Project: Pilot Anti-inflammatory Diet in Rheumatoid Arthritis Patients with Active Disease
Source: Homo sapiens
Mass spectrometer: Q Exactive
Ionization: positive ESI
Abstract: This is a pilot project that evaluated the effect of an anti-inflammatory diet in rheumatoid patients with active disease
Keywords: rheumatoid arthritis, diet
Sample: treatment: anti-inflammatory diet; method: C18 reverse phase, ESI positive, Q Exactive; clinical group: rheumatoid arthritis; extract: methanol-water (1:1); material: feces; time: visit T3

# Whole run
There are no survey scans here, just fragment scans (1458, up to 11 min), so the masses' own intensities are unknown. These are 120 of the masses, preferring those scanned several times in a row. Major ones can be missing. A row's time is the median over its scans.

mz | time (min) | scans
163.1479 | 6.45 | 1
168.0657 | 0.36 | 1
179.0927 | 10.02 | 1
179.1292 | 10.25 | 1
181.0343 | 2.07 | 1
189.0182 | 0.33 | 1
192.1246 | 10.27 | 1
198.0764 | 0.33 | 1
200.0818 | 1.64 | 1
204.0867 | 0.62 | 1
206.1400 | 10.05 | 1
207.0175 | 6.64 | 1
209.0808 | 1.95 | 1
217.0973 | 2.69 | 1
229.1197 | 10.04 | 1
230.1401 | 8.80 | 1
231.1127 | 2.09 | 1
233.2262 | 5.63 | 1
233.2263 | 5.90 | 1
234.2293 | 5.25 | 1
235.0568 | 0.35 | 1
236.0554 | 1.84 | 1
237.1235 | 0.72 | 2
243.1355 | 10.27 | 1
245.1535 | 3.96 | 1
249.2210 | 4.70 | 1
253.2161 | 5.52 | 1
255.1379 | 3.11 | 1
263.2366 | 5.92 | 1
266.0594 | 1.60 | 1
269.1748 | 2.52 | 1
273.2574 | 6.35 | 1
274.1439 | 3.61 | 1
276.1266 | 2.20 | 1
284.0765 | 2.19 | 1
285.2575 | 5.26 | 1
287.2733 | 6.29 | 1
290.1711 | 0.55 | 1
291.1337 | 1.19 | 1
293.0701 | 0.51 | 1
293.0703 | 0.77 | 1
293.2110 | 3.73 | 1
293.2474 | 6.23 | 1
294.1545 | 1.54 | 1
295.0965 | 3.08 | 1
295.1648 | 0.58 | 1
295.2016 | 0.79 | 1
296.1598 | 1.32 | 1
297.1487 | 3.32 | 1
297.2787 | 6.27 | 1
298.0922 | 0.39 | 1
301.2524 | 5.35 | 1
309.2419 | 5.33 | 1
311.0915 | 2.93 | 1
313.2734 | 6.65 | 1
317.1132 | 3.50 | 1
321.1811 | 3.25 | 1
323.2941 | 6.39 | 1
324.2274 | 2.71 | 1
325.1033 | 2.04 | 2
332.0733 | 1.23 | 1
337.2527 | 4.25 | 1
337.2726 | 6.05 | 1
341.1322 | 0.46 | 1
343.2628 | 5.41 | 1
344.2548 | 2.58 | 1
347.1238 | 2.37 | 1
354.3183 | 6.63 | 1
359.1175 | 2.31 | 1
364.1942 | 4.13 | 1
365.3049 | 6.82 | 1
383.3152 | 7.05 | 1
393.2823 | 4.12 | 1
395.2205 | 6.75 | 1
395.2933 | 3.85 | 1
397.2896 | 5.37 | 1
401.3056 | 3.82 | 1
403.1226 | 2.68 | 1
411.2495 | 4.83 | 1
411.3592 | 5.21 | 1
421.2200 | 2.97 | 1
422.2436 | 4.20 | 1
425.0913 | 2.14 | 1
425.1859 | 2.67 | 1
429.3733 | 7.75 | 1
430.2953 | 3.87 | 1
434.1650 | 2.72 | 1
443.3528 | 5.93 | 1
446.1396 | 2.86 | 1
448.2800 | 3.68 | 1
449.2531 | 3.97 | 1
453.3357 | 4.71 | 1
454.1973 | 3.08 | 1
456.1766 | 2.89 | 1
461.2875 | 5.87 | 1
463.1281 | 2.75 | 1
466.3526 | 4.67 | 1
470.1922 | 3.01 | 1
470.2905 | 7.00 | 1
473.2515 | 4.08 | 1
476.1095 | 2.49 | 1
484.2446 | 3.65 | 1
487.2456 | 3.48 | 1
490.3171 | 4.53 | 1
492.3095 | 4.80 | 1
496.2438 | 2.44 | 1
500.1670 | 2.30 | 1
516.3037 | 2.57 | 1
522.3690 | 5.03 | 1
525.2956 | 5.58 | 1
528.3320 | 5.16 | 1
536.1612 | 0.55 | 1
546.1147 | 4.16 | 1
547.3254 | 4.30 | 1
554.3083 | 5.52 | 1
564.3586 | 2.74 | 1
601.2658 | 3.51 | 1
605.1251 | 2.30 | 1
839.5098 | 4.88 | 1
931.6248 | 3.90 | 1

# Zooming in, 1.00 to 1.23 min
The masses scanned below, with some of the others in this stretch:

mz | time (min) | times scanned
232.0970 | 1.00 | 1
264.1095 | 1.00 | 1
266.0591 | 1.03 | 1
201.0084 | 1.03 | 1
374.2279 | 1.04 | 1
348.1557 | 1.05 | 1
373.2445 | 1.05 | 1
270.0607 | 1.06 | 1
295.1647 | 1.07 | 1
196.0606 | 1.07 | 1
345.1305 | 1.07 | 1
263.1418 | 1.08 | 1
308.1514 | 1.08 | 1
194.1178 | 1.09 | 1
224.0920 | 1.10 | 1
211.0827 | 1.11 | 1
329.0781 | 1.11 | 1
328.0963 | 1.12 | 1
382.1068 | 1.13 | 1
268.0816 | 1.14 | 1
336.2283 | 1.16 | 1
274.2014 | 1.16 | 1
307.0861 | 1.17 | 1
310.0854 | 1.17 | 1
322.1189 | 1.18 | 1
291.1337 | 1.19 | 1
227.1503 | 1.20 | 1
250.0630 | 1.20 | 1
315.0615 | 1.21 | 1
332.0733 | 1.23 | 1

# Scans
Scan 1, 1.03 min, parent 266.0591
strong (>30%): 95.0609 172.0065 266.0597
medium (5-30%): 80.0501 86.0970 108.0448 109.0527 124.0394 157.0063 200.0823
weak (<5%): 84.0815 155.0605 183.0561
[M+H]+ of C11H11N3O3S; a weak lead is 3-amino-4-hydroxy-N-pyridin-2-ylbenzenesulfonamide, Nc1cc(S(=O)(=O)Nc2ccccn2)ccc1O or something close to it.
Annotated peaks: 266.0597: C11H12N3O3S+ precursor | 200.0823: C11H10N3O+ (H2O2S lost) | 183.0561: C11H7N2O+ | 172.0065: C6H6NO3S+ (C5H6N2 lost) | 157.0063: C5H5N2O2S+ (C6H7NO lost) | 155.0605: C10H7N2+ (CH5NO3S lost) | 124.0394: C6H6NO2+ (C5H6N2OS lost) | 109.0527: C6H7NO+• | 108.0448: C6H6NO+ (C5H6N2O2S lost) | 95.0609: C5H7N2+ (C6H5NO3S lost) | 80.0501: C5H6N+ (C6H6N2O3S lost)

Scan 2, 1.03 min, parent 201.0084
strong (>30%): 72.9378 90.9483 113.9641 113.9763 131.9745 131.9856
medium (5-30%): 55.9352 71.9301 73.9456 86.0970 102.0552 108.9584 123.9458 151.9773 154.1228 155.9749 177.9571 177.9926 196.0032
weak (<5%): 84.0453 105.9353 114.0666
Reads as inorganic or metal-containing ion.

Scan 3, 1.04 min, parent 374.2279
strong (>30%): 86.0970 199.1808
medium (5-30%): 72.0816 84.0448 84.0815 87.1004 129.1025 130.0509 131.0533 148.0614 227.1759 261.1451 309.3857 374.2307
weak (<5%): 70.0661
[M+H]+ of C17H31N3O6; a weak lead is Ile-Ile-Glu, CCC(C)C(N)C(=O)NC(C(=O)NC(CCC(=O)O)C(=O)O)C(C)CC or something close to it.
Chance of each structure for C17H31N3O6 [M+H]+: Ile-Ile-Glu, CCC(C)C(N)C(=O)NC(C(=O)NC(CCC(=O)O)C(=O)O)C(C)CC (0.17) | Leu-Leu-Glu, CC(C)CC(N)C(=O)NC(CC(C)C)C(=O)NC(CCC(=O)O)C(=O)O (0.10) | Ile-Leu-Glu, CCC(C)C(N)C(=O)NC(CC(C)C)C(=O)NC(CCC(=O)O)C(=O)O (0.07) | Leu-Ile-Glu, CCC(C)C(NC(=O)C(N)CC(C)C)C(=O)NC(CCC(=O)O)C(=O)O (0.05) | something else (0.61)
Annotated peaks: 374.2307: C17H32N3O6+ precursor | 261.1451: C11H21N2O5+ (C6H11NO lost) | 227.1759: C12H23N2O2+ (C5H9NO4 lost) | 199.1808: C11H23N2O+ (C6H9NO5 lost) | 148.0614: C5H10NO4+ | 130.0509: C5H8NO3+ | 129.1025: C6H13N2O+ | 86.0970: C5H12N+ | 84.0815: C5H10N+ | 84.0448: C4H6NO+ | 72.0816: C4H10N+ | 70.0661: C4H8N+

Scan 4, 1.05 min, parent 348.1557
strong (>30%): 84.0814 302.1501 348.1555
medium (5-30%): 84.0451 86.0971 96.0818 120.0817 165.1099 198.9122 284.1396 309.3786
Ion formula probably C17H22N3O5+. This ion alone may not settle the call.
Annotated peaks: 348.1555: C17H22N3O5+ precursor | 302.1501: C16H20N3O3+ (CH2O2 lost) | 284.1396: C16H18N3O2+ (CH2O2 + H2O lost) | 120.0817: C8H10N+ | 96.0818: C6H10N+ | 86.0971: C5H12N+ | 84.0814: C5H10N+ | 84.0451: C4H6NO+

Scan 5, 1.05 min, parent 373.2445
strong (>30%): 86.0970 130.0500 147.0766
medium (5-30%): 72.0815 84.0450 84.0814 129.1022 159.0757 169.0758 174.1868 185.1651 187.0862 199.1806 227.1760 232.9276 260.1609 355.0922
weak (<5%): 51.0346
[M+H]+ of C17H32N4O5; a weak lead is Ile-Ile-Gln, CCC(C)C(N)C(=O)NC(C(=O)NC(CCC(N)=O)C(=O)O)C(C)CC or something close to it.
Chance of each structure for C17H32N4O5 [M+H]+: Ile-Ile-Gln, CCC(C)C(N)C(=O)NC(C(=O)NC(CCC(N)=O)C(=O)O)C(C)CC (0.12) | Ile-Leu-Gln, CCC(C)C(N)C(=O)NC(CC(C)C)C(=O)NC(CCC(N)=O)C(=O)O (0.04) | Leu-Leu-Gln, CC(C)CC(N)C(=O)NC(CC(C)C)C(=O)NC(CCC(N)=O)C(=O)O (0.03) | something else (0.81)
Annotated peaks: 260.1609: C11H22N3O4+ (C6H11NO lost) | 227.1760: C12H23N2O2+ (C5H10N2O3 lost) | 199.1806: C11H23N2O+ (C6H10N2O4 lost) | 187.0862: C11H11N2O+ | 185.1651: C10H21N2O+ (C7H12N2O4 lost) | 169.0758: C11H9N2+ | 159.0757: C6H11N2O3+ | 147.0766: C5H11N2O3+ | 130.0500: C5H8NO3+ | 129.1022: C6H13N2O+ | 86.0970: C5H12N+ | 84.0814: C5H10N+ | 84.0450: C4H6NO+ | 72.0815: C4H10N+

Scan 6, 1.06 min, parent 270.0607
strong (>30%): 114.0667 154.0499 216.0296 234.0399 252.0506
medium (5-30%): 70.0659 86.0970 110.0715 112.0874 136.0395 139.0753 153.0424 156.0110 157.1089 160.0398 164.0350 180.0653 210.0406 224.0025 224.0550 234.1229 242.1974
[M+H]+ of C11H11NO7, probably O=C(O)CC(Nc1cc(C(=O)O)ccc1O)C(=O)O.
Chance of each structure for C11H11NO7 [M+H]+: O=C(O)CC(Nc1cc(C(=O)O)ccc1O)C(=O)O (0.79) | something else (0.21)
Annotated peaks: 252.0506: C11H10NO6+ (H2O lost) | 234.0399: C11H8NO5+ (2 H2O lost) | 224.0550: C10H10NO5+ (CH2O2 lost) | 216.0296: C11H6NO4+ (3 H2O lost) | 210.0406: C9H8NO5+ (*C(Nc1cc(C(=O)O)ccc1O)C(=O)O) | 180.0653: C9H10NO3+ (C2H2O4 lost) | 164.0350: C8H6NO3+ (C3H6O4 lost) | 160.0398: C9H6NO2+ (C2H6O5 lost) | 154.0499: C7H8NO3+ (*Nc1cc(C(=O)O)ccc1O) | 153.0424: C7H7NO3+• | 139.0753: C8H11O2+ (C3HNO5 lost) | 136.0395: C7H6NO2+ (C4H6O5 lost) | 70.0659: C4H8N+ (C7H4O7 lost)

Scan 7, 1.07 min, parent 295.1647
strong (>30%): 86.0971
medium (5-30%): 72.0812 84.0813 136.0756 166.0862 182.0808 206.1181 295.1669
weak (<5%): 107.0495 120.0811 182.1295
Ion C15H23N2O4+, likely [M+H]+ of C15H22N2O4; structure open. Class: Carboxylic acids and derivatives.
Chance of each structure for C15H22N2O4 [M+H]+: Ile-Tyr, CCC(C)C(N)C(=O)NC(Cc1ccc(O)cc1)C(=O)O (0.07) | H-Leu-Tyr-OH, CC(C)CC(N)C(=O)NC(Cc1ccc(O)cc1)C(=O)O (0.05) | something else (0.88)
Annotated peaks: 295.1669: C15H23N2O4+ precursor | 206.1181: C12H16NO2+ (C3H7NO2 lost) | 182.0808: C9H12NO3+ (C6H11NO lost) | 166.0862: C9H12NO2+ (C6H11NO2 lost) | 136.0756: C8H10NO+ (C7H13NO3 lost) | 120.0811: C8H10N+ (C7H13NO4 lost) | 107.0495: C7H7O+ (C8H16N2O3 lost) | 86.0971: C5H12N+ | 84.0813: C5H10N+ | 72.0812: C4H10N+

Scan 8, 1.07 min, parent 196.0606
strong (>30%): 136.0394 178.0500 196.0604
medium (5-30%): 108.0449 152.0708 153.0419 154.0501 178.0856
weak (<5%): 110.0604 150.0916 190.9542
Composition C9H10NO4+; not identified further.
Annotated peaks: 196.0604: C9H10NO4+ precursor | 178.0500: C9H8NO3+ (H2O lost) | 154.0501: C7H8NO3+ (C2H2O lost) | 152.0708: C8H10NO2+ (CO2 lost) | 136.0394: C7H6NO2+ (C2H4O2 lost) | 110.0604: C6H8NO+ (C3H2O3 lost) | 108.0449: C6H6NO+ (C3H4O3 lost)

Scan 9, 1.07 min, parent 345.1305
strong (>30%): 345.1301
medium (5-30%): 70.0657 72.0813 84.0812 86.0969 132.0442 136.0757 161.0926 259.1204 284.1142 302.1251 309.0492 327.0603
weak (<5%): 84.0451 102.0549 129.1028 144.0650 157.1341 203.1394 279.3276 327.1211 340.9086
Mass differences fit H2O to 327.1211, HNCO to 302.1251. Small ions: 161.0926 C6H13N2O3+, 157.1341 C8H17N2O+, 136.0757 C8H10NO+, 129.1028 C6H13N2O+, 102.0549 C4H8NO2+, 86.0969 C5H12N+, 84.0812 C5H10N+, 84.0451 C4H6NO+, 72.0813 C4H10N+, 70.0657 C4H8N+. No confident formula. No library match.

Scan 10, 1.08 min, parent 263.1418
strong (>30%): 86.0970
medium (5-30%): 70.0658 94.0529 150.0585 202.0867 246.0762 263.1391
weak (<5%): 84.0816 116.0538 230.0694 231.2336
Likely Leu-met, CSCCC(NC(=O)C(N)CC(C)C)C(=O)O or a close isomer (C11H22N2O3S, [M+H]+). Class: Carboxylic acids and derivatives.
Chance of each structure for C11H22N2O3S [M+H]+: Leu-met, CSCCC(NC(=O)C(N)CC(C)C)C(=O)O (0.18) | H-Ile-Met-OH, CCC(C)C(N)C(=O)NC(CCSC)C(=O)O (0.10) | something else (0.72)
Annotated peaks: 150.0585: C5H12NO2S+ (C6H11NO lost) | 116.0538: C5H10NS+ (C6H13NO3 lost) | 86.0970: C5H12N+ (C6H11NO3S lost) | 84.0816: C5H10N+ (C6H13NO3S lost) | 70.0658: C4H8N+ (C7H15NO3S lost)

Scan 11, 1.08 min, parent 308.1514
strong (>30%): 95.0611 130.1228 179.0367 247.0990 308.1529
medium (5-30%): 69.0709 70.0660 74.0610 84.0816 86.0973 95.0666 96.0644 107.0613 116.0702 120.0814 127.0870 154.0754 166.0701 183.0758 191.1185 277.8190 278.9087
[M+H]+ of C16H22ClN3O: Cletoquine, CC(CCCNCCO)Nc1ccnc2cc(Cl)ccc12, or an isomer much like it. Class: Quinolines and derivatives.
Chance of each structure for C16H22ClN3O [M+H]+: Cletoquine, CC(CCCNCCO)Nc1ccnc2cc(Cl)ccc12 (0.47) | something else (0.53)
Annotated peaks: 308.1529: C16H23ClN3O+ precursor | 191.1185: C11H15N2O+ (C5H8ClN lost) | 179.0367: C9H8ClN2+ (C7H15NO lost) | 130.1228: C7H16NO+ (C9H7ClN2 lost) | 127.0870: C6H11N2O+ (C10H12ClN lost) | 120.0814: C8H10N+ (C8H13ClN2O lost) | 107.0613: C6H7N2+ | 95.0611: C5H7N2+ | 86.0973: C5H12N+ | 84.0816: C5H10N+ | 74.0610: C3H8NO+ | 70.0660: C4H8N+ | 69.0709: C5H9+

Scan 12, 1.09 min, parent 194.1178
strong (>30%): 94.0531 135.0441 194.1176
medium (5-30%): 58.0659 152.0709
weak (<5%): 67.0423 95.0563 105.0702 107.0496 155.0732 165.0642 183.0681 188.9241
Ion C11H16NO2+, likely [M+H]+ of C11H15NO2; structure open.
Annotated peaks: 194.1176: C11H16NO2+ precursor | 152.0709: C8H10NO2+ (C3H6 lost) | 135.0441: C8H7O2+ (C3H9N lost) | 107.0496: C7H7O+ (C4H9NO lost) | 105.0702: C8H9+ (C3H7NO2 lost) | 58.0659: C3H8N+ (C8H8O2 lost)

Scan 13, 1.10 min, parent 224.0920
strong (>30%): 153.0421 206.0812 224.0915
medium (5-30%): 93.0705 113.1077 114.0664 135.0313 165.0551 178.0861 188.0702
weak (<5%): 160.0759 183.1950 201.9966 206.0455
Composition C11H14NO4+; not identified further. Class: Benzene and substituted derivatives.
Annotated peaks: 224.0915: C11H14NO4+ precursor | 206.0812: C11H12NO3+ (H2O lost) | 188.0702: C11H10NO2+ (2 H2O lost) | 178.0861: C10H12NO2+ (CH2O2 lost) | 165.0551: C9H9O3+ (C2H5NO lost) | 160.0759: C10H10NO+ (CH2O2 + H2O lost) | 153.0421: C7H7NO3+• | 93.0705: C7H9+ (C4H5NO4 lost)

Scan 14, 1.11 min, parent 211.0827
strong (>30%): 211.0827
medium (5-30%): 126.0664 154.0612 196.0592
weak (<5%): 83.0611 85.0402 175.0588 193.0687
C8H10N4O3, seen as [M+H]+. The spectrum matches 1,3,7-trimethyluric acid, Cn1c(=O)c2c(nc(O)n2C)n(C)c1=O (MSI level 2). Class: Imidazopyrimidines.
Annotated peaks: 211.0827: C8H11N4O3+ precursor | 196.0592: C7H8N4O3+• | 154.0612: C6H8N3O2+ (C2H3NO lost) | 126.0664: C5H8N3O+ (C3H3NO2 lost) | 83.0611: C4H7N2+ (C4H4N2O3 lost)

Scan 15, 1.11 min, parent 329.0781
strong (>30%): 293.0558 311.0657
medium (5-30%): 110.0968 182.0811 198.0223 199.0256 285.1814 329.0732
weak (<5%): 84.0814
Ion C16H13N2O6+, likely [M+H]+ of C16H12N2O6; structure open.
Chance of each structure for C16H12N2O6 [M+H]+: Actinocin, Cc1c2oc3c(C)ccc(C(=O)O)c3nc-2c(C(=O)O)c(N)c1=O (0.21) | O=C(O)c1cc(N=CC=Nc2ccc(O)c(C(=O)O)c2)ccc1O (0.11) | O=C(O)c1cccc(N=CC=Nc2cccc(C(=O)O)c2O)c1O (0.07) | O=C(O)c1cc(C=NN=Cc2ccc(O)c(C(=O)O)c2)ccc1O (0.06) | something else (0.55)
Annotated peaks: 311.0657: C16H11N2O5+ (H2O lost) | 293.0558: C16H9N2O4+ (2 H2O lost)

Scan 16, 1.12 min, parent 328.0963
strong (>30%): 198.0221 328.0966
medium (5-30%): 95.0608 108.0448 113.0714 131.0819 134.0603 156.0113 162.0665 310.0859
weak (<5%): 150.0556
Ion C13H18N3O5S+, likely [M+H]+ of C13H17N3O5S; structure open. Class: Benzene and substituted derivatives.
Chance of each structure for C13H17N3O5S [M+H]+: CC(=O)Nc1ccc(S(=O)(=O)NN=C(C)CCC(=O)O)cc1 (0.11) | something else (0.89)
Annotated peaks: 328.0966: C13H18N3O5S+ precursor | 310.0859: C13H16N3O4S+ (H2O lost) | 198.0221: C8H8NO3S+ (C5H10N2O2 lost) | 162.0665: C8H8N3O+ (C5H10O4S lost) | 156.0113: C6H6NO2S+ (C7H12N2O3 lost) | 150.0556: C8H8NO2+ (C5H10N2O3S lost) | 134.0603: C8H8NO+ (C5H10N2O4S lost) | 131.0819: C5H11N2O2+ (C8H7NO3S lost) | 113.0714: C5H9N2O+ | 108.0448: C6H6NO+ | 95.0608: C5H7N2+

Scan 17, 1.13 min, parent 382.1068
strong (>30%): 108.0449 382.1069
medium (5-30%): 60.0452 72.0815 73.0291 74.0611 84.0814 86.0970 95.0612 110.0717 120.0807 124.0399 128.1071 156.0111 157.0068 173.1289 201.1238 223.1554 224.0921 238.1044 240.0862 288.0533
Ion C16H20N3O6S+, likely [M+H]+ of C16H19N3O6S; structure open. Class: Benzene and substituted derivatives. A better scan would help confirm this.
Chance of each structure for C16H19N3O6S [M+H]+: O=S(=O)(Nc1ccccn1)c1ccc(NC2OCC(O)C(O)C2O)cc1 (in silico) (0.18) | O=S(=O)(Nc1ccccn1)c1ccc(N=CC(O)C(O)C(O)CO)cc1 (0.04) | something else (0.78)
Annotated peaks: 382.1069: C16H20N3O6S+ precursor | 288.0533: C11H14NO6S+ (C5H6N2 lost) | 240.0862: C11H14NO5+ (C5H6N2OS lost) | 224.0921: C11H14NO4+ (C5H6N2O2S lost) | 157.0068: C5H5N2O2S+ | 156.0111: C6H6NO2S+ | 128.1071: C7H14NO+ | 124.0399: C6H6NO2+ | 120.0807: C8H10N+ | 110.0717: C5H8N3+ | 108.0449: C6H6NO+ | 95.0612: C5H7N2+ | 86.0970: C5H12N+ | 84.0814: C5H10N+ | 74.0611: C3H8NO+ | 73.0291: C3H5O2+ | 72.0815: C4H10N+ | 60.0452: C2H6NO+

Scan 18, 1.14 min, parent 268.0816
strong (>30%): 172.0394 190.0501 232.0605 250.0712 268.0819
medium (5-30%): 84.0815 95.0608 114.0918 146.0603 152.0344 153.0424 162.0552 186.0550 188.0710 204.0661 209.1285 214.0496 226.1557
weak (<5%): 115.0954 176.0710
Ion C12H14NO6+, likely [M+H]+ of C12H13NO6; structure open.
Annotated peaks: 268.0819: C12H14NO6+ precursor | 250.0712: C12H12NO5+ (H2O lost) | 232.0605: C12H10NO4+ (2 H2O lost) | 214.0496: C12H8NO3+ (3 H2O lost) | 204.0661: C11H10NO3+ (CH2O2 + H2O lost) | 190.0501: C10H8NO3+ (C2H6O3 lost) | 188.0710: C11H10NO2+ (CH4O4 lost) | 186.0550: C11H8NO2+ | 176.0710: C10H10NO2+ (C2H4O4 lost) | 172.0394: C10H6NO2+ | 162.0552: C9H8NO2+ (C3H6O4 lost) | 153.0424: C7H7NO3+• | 152.0344: C7H6NO3+ (C5H8O3 lost) | 146.0603: C9H8NO+ (C3H6O5 lost) | 84.0815: C5H10N+ (C7H4O6 lost)

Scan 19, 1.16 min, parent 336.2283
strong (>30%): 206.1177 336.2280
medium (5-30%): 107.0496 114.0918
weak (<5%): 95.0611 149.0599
Ion C18H30N3O3+, likely [M+H]+ of C18H29N3O3; structure open. Class: Phenols.
Chance of each structure for C18H29N3O3 [M+H]+: CC(=O)NCCCCNCCCNC(=O)CCc1ccc(O)cc1 (in silico) (0.22) | something else (0.78)
Annotated peaks: 336.2280: C18H30N3O3+ precursor | 206.1177: C12H16NO2+ (C6H14N2O lost) | 149.0599: C9H9O2+ (C9H21N3O lost) | 114.0918: C6H12NO+ | 107.0496: C7H7O+ | 95.0611: C5H7N2+

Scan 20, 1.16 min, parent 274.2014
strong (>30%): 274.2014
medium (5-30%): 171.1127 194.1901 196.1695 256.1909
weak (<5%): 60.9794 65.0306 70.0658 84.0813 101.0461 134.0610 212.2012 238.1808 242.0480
Ion C14H28NO4+, likely [M+H]+ of C14H27NO4; structure open.
Annotated peaks: 274.2014: C14H28NO4+ precursor | 256.1909: C14H26NO3+ (H2O lost) | 238.1808: C14H24NO2+ (2 H2O lost) | 212.2012: C13H26NO+ (CH2O3 lost) | 196.1695: C12H22NO+ (C2H6O3 lost) | 194.1901: C13H24N+ (CH4O4 lost) | 134.0610: C8H8NO+ | 84.0813: C5H10N+ (C9H18O4 lost) | 70.0658: C4H8N+

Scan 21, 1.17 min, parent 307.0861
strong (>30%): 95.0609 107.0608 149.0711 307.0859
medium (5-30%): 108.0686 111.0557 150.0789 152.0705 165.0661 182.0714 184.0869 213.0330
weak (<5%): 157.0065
Ion formula probably C13H15N4O3S+.
Annotated peaks: 307.0859: C13H15N4O3S+ precursor | 213.0330: C8H9N2O3S+ (C5H6N2 lost) | 184.0869: C11H10N3+ (C2H5NO3S lost) | 182.0714: C11H8N3+ (C2H7NO3S lost) | 165.0661: C8H9N2O2+ (C5H6N2OS lost) | 157.0065: C5H5N2O2S+ (C8H10N2O lost) | 152.0705: C8H10NO2+ (C5H5N3OS lost) | 150.0789: C8H10N2O+• | 149.0711: C8H9N2O+ (C5H6N2O2S lost) | 111.0557: C5H7N2O+ (C8H8N2O2S lost) | 107.0608: C6H7N2+ | 95.0609: C5H7N2+

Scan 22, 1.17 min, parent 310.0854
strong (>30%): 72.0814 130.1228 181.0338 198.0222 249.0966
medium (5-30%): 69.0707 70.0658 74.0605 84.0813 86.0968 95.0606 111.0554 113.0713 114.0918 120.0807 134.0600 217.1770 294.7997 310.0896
Comes out with scan 16, and the two masses fit one molecule, C13H17N3O5S, as [M+H]+ there and [M+H-H2O]+ here. The ion is then C13H16N3O4S+.
Annotated peaks: 310.0896: C13H16N3O4S+ precursor | 198.0222: C8H8NO3S+ (C5H8N2O lost) | 134.0600: C8H8NO+ (C5H8N2O3S lost) | 120.0807: C8H10N+ (C5H6N2O4S lost) | 114.0918: C6H12NO+ (C7H4N2O3S lost) | 113.0713: C5H9N2O+ (C8H7NO3S lost) | 111.0554: C5H7N2O+ (C8H9NO3S lost) | 95.0606: C5H7N2+ | 86.0968: C5H12N+ | 84.0813: C5H10N+ | 74.0605: C3H8NO+ | 72.0814: C4H10N+ | 70.0658: C4H8N+ | 69.0707: C5H9+

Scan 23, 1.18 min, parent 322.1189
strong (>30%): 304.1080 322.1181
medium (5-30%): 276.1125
Ion C18H16N3O3+, likely [M+H]+ of C18H15N3O3; structure open.
Chance of each structure for C18H15N3O3 [M+H]+: Brevianamide M, O=C1NC(O)c2nc3ccccc3c(=O)n2C1Cc1ccccc1 (0.50) | O=C1C2=C(C3=NCCc4c[nH]c1c43)C1(C=CC(=O)C3OC31)CCN2 (in silico) (0.05) | something else (0.45)
Annotated peaks: 322.1181: C18H16N3O3+ precursor | 304.1080: C18H14N3O2+ (H2O lost) | 276.1125: C17H14N3O+ (CH2O2 lost)

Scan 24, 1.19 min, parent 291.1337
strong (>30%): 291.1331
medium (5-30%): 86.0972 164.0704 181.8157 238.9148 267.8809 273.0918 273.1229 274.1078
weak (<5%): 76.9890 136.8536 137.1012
Composition C15H19N2O4+; not identified further.
Annotated peaks: 291.1331: C15H19N2O4+ precursor | 274.1078: C15H16NO4+ (NH3 lost) | 273.1229: C15H17N2O3+ (H2O lost) | 164.0704: C9H10NO2+ (C6H9NO2 lost) | 86.0972: C5H12N+

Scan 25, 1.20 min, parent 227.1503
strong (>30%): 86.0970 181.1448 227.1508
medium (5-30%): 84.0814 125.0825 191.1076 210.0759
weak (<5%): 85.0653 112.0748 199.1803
Ion C10H19N4O2+, likely [M+H]+ of C10H18N4O2; structure open. Class: Carboxylic acids and derivatives.
Chance of each structure for C10H18N4O2 [M+H]+: CC(C)CC(NCc1cn(C)nn1)C(=O)O (0.32) | CC(C)CC(NCc1ncnn1C)C(=O)O (0.03) | something else (0.65)
Annotated peaks: 227.1508: C10H19N4O2+ precursor | 181.1448: C9H17N4+ (CH2O2 lost) | 125.0825: C5H9N4+ (C5H10O2 lost) | 86.0970: C5H12N+ (C5H7N3O2 lost) | 85.0653: C5H9O+ (C5H10N4O lost) | 84.0814: C5H10N+ (C5H9N3O2 lost)

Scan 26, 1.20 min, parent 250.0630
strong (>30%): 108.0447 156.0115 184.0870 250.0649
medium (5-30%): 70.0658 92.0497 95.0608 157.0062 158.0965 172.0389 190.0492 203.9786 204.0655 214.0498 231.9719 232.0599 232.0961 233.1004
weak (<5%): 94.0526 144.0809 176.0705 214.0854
[M+H]+ of C11H11N3O2S: Sulfapyridine, Nc1ccc(S(=O)(=O)Nc2ccccn2)cc1. Class: Benzene and substituted derivatives.
Chance of each structure for C11H11N3O2S [M+H]+: Sulfapyridine, Nc1ccc(S(=O)(=O)Nc2ccccn2)cc1 (0.91) | something else (0.09)
Annotated peaks: 250.0649: C11H12N3O2S+ precursor | 184.0870: C11H10N3+ (H2O2S lost) | 176.0705: C10H10NO2+ (CH2N2S lost) | 172.0389: C10H6NO2+ (CH6N2S lost) | 158.0965: C11H12N+ (N2O2S lost) | 157.0062: C5H5N2O2S+ (*S(=O)(=O)Nc1ccccn1) | 156.0115: C6H6NO2S+ (*S(=O)(=O)c1ccc(N)cc1) | 144.0809: C10H10N+ (CH2N2O2S lost) | 108.0447: C6H6NO+ (C5H6N2OS lost) | 95.0608: C5H7N2+ (*Nc1ccccn1) | 92.0497: C6H6N+ (*c1ccc(N)cc1) | 70.0658: C4H8N+ (C7H4N2O2S lost)

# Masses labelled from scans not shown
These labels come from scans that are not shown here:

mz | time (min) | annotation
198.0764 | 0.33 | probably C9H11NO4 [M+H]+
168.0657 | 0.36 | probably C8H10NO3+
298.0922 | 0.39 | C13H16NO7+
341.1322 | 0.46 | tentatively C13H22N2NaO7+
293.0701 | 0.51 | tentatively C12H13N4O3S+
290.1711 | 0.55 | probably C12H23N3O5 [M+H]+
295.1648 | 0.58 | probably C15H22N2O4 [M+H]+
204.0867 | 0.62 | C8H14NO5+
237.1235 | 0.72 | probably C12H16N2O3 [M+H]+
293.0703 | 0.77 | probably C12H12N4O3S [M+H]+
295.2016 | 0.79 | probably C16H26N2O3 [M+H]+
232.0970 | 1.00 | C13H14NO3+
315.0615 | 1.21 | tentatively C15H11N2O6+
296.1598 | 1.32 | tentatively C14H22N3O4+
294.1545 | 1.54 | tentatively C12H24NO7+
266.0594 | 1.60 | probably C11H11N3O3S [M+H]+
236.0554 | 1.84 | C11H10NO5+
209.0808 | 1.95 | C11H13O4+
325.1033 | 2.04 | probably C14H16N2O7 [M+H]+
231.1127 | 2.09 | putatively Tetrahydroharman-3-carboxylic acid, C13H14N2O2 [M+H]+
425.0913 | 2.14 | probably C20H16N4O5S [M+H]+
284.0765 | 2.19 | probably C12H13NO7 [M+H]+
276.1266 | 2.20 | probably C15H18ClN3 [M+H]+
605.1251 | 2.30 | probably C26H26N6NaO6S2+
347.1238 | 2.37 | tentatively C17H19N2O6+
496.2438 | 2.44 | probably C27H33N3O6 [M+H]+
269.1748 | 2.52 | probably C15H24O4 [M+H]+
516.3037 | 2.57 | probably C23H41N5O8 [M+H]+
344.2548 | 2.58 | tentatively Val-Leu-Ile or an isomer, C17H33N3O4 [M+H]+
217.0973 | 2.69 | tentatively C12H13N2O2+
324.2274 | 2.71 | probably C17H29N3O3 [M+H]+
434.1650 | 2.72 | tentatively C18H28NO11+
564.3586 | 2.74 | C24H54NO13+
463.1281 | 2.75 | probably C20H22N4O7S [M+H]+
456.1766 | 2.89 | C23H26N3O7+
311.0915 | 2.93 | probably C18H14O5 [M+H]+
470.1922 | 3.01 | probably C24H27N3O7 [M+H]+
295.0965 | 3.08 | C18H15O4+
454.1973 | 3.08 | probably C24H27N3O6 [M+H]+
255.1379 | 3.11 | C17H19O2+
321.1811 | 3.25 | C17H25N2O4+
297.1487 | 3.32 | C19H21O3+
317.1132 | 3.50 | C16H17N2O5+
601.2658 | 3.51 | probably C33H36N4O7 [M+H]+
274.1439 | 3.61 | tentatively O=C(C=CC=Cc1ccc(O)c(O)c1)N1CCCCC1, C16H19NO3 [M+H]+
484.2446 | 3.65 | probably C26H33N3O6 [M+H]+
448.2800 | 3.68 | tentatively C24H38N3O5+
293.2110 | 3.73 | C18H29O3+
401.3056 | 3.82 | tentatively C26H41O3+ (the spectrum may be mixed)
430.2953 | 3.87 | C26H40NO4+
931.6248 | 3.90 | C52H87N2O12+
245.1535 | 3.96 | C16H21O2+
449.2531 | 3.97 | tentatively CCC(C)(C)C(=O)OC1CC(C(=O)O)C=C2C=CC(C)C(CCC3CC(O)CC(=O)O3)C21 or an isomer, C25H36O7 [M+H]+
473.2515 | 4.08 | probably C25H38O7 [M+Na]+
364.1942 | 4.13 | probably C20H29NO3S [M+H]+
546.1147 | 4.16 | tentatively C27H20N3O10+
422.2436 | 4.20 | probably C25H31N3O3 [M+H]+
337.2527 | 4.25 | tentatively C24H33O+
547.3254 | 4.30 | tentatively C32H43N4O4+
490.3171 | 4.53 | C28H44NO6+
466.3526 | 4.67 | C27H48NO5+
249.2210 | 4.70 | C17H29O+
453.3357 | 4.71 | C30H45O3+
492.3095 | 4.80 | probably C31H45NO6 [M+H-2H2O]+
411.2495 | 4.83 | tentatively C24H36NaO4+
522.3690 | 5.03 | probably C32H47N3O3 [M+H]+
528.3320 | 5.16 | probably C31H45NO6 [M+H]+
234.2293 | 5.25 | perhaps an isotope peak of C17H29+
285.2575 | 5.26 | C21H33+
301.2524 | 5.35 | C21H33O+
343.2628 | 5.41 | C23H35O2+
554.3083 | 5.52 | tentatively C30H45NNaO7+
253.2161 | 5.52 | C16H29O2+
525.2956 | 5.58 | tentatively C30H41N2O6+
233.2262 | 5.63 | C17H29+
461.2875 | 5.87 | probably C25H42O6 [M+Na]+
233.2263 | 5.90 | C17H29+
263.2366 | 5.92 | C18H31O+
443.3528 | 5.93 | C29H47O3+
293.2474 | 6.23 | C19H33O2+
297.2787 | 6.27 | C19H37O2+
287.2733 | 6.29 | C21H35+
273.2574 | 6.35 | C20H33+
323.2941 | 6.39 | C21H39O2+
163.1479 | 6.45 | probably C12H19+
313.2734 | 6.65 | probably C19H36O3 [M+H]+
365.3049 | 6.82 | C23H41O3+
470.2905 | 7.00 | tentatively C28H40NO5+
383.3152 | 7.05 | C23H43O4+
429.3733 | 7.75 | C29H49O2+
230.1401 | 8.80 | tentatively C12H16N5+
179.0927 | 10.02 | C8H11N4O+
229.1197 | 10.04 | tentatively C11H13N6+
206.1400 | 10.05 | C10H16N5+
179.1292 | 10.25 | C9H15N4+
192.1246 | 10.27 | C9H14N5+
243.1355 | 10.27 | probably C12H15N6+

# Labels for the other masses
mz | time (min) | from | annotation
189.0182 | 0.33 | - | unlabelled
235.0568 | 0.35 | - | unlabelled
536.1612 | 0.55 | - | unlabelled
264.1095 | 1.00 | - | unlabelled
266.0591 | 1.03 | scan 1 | tentatively 3-amino-4-hydroxy-N-pyridin-2-ylbenzenesulfonamide or an isomer, C11H11N3O3S [M+H]+
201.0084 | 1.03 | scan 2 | probably an inorganic or metal-containing ion
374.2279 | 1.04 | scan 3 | tentatively Ile-Ile-Glu or an isomer, C17H31N3O6 [M+H]+
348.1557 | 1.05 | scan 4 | tentatively C17H22N3O5+
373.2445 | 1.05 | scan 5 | tentatively Ile-Ile-Gln or an isomer, C17H32N4O5 [M+H]+
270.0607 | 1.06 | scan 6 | likely O=C(O)CC(Nc1cc(C(=O)O)ccc1O)C(=O)O, C11H11NO7 [M+H]+
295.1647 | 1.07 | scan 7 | probably C15H22N2O4 [M+H]+
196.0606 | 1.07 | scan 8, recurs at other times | C9H10NO4+ (perhaps background, or a peak's tail)
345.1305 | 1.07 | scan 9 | unlabelled
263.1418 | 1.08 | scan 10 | likely Leu-met or an isomer, C11H22N2O3S [M+H]+
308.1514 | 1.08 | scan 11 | Cletoquine or an isomer, C16H22ClN3O [M+H]+
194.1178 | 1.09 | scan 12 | probably C11H15NO2 [M+H]+
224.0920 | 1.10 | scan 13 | C11H14NO4+
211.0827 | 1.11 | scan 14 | putatively 1,3,7-trimethyluric acid, C8H10N4O3 [M+H]+
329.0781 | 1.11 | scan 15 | probably C16H12N2O6 [M+H]+
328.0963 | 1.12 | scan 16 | probably C13H17N3O5S [M+H]+
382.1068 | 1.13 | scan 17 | probably C16H19N3O6S [M+H]+
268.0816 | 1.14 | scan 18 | probably C12H13NO6 [M+H]+
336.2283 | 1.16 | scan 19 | probably C18H29N3O3 [M+H]+
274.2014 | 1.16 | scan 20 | probably C14H27NO4 [M+H]+
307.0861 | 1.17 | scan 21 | tentatively C13H15N4O3S+
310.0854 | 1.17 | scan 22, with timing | probably [M+H-H2O]+ of the molecule that gives 328.0963 (C13H17N3O5S)
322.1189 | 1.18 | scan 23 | probably C18H15N3O3 [M+H]+
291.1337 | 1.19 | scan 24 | C15H19N2O4+
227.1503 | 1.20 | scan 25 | probably C10H18N4O2 [M+H]+
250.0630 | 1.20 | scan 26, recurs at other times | Sulfapyridine, C11H11N3O2S [M+H]+, often an added standard (perhaps background, or a peak's tail)
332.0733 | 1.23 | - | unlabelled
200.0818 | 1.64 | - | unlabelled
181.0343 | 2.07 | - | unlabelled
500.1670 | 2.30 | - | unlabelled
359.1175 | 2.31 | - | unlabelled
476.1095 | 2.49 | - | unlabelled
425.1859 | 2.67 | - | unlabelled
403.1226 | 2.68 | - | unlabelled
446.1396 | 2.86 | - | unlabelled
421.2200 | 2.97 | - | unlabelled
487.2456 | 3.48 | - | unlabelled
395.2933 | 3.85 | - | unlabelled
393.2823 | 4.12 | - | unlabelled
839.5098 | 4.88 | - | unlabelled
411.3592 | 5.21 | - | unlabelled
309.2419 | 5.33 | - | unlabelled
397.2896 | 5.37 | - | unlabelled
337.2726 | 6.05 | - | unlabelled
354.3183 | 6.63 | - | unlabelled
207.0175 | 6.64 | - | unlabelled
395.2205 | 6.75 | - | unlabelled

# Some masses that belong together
- At 1.12 min, 2 masses probably come from one molecule, C13H17N3O5S: 328.0963 [M+H]+ and 310.0854 [M+H-H2O]+.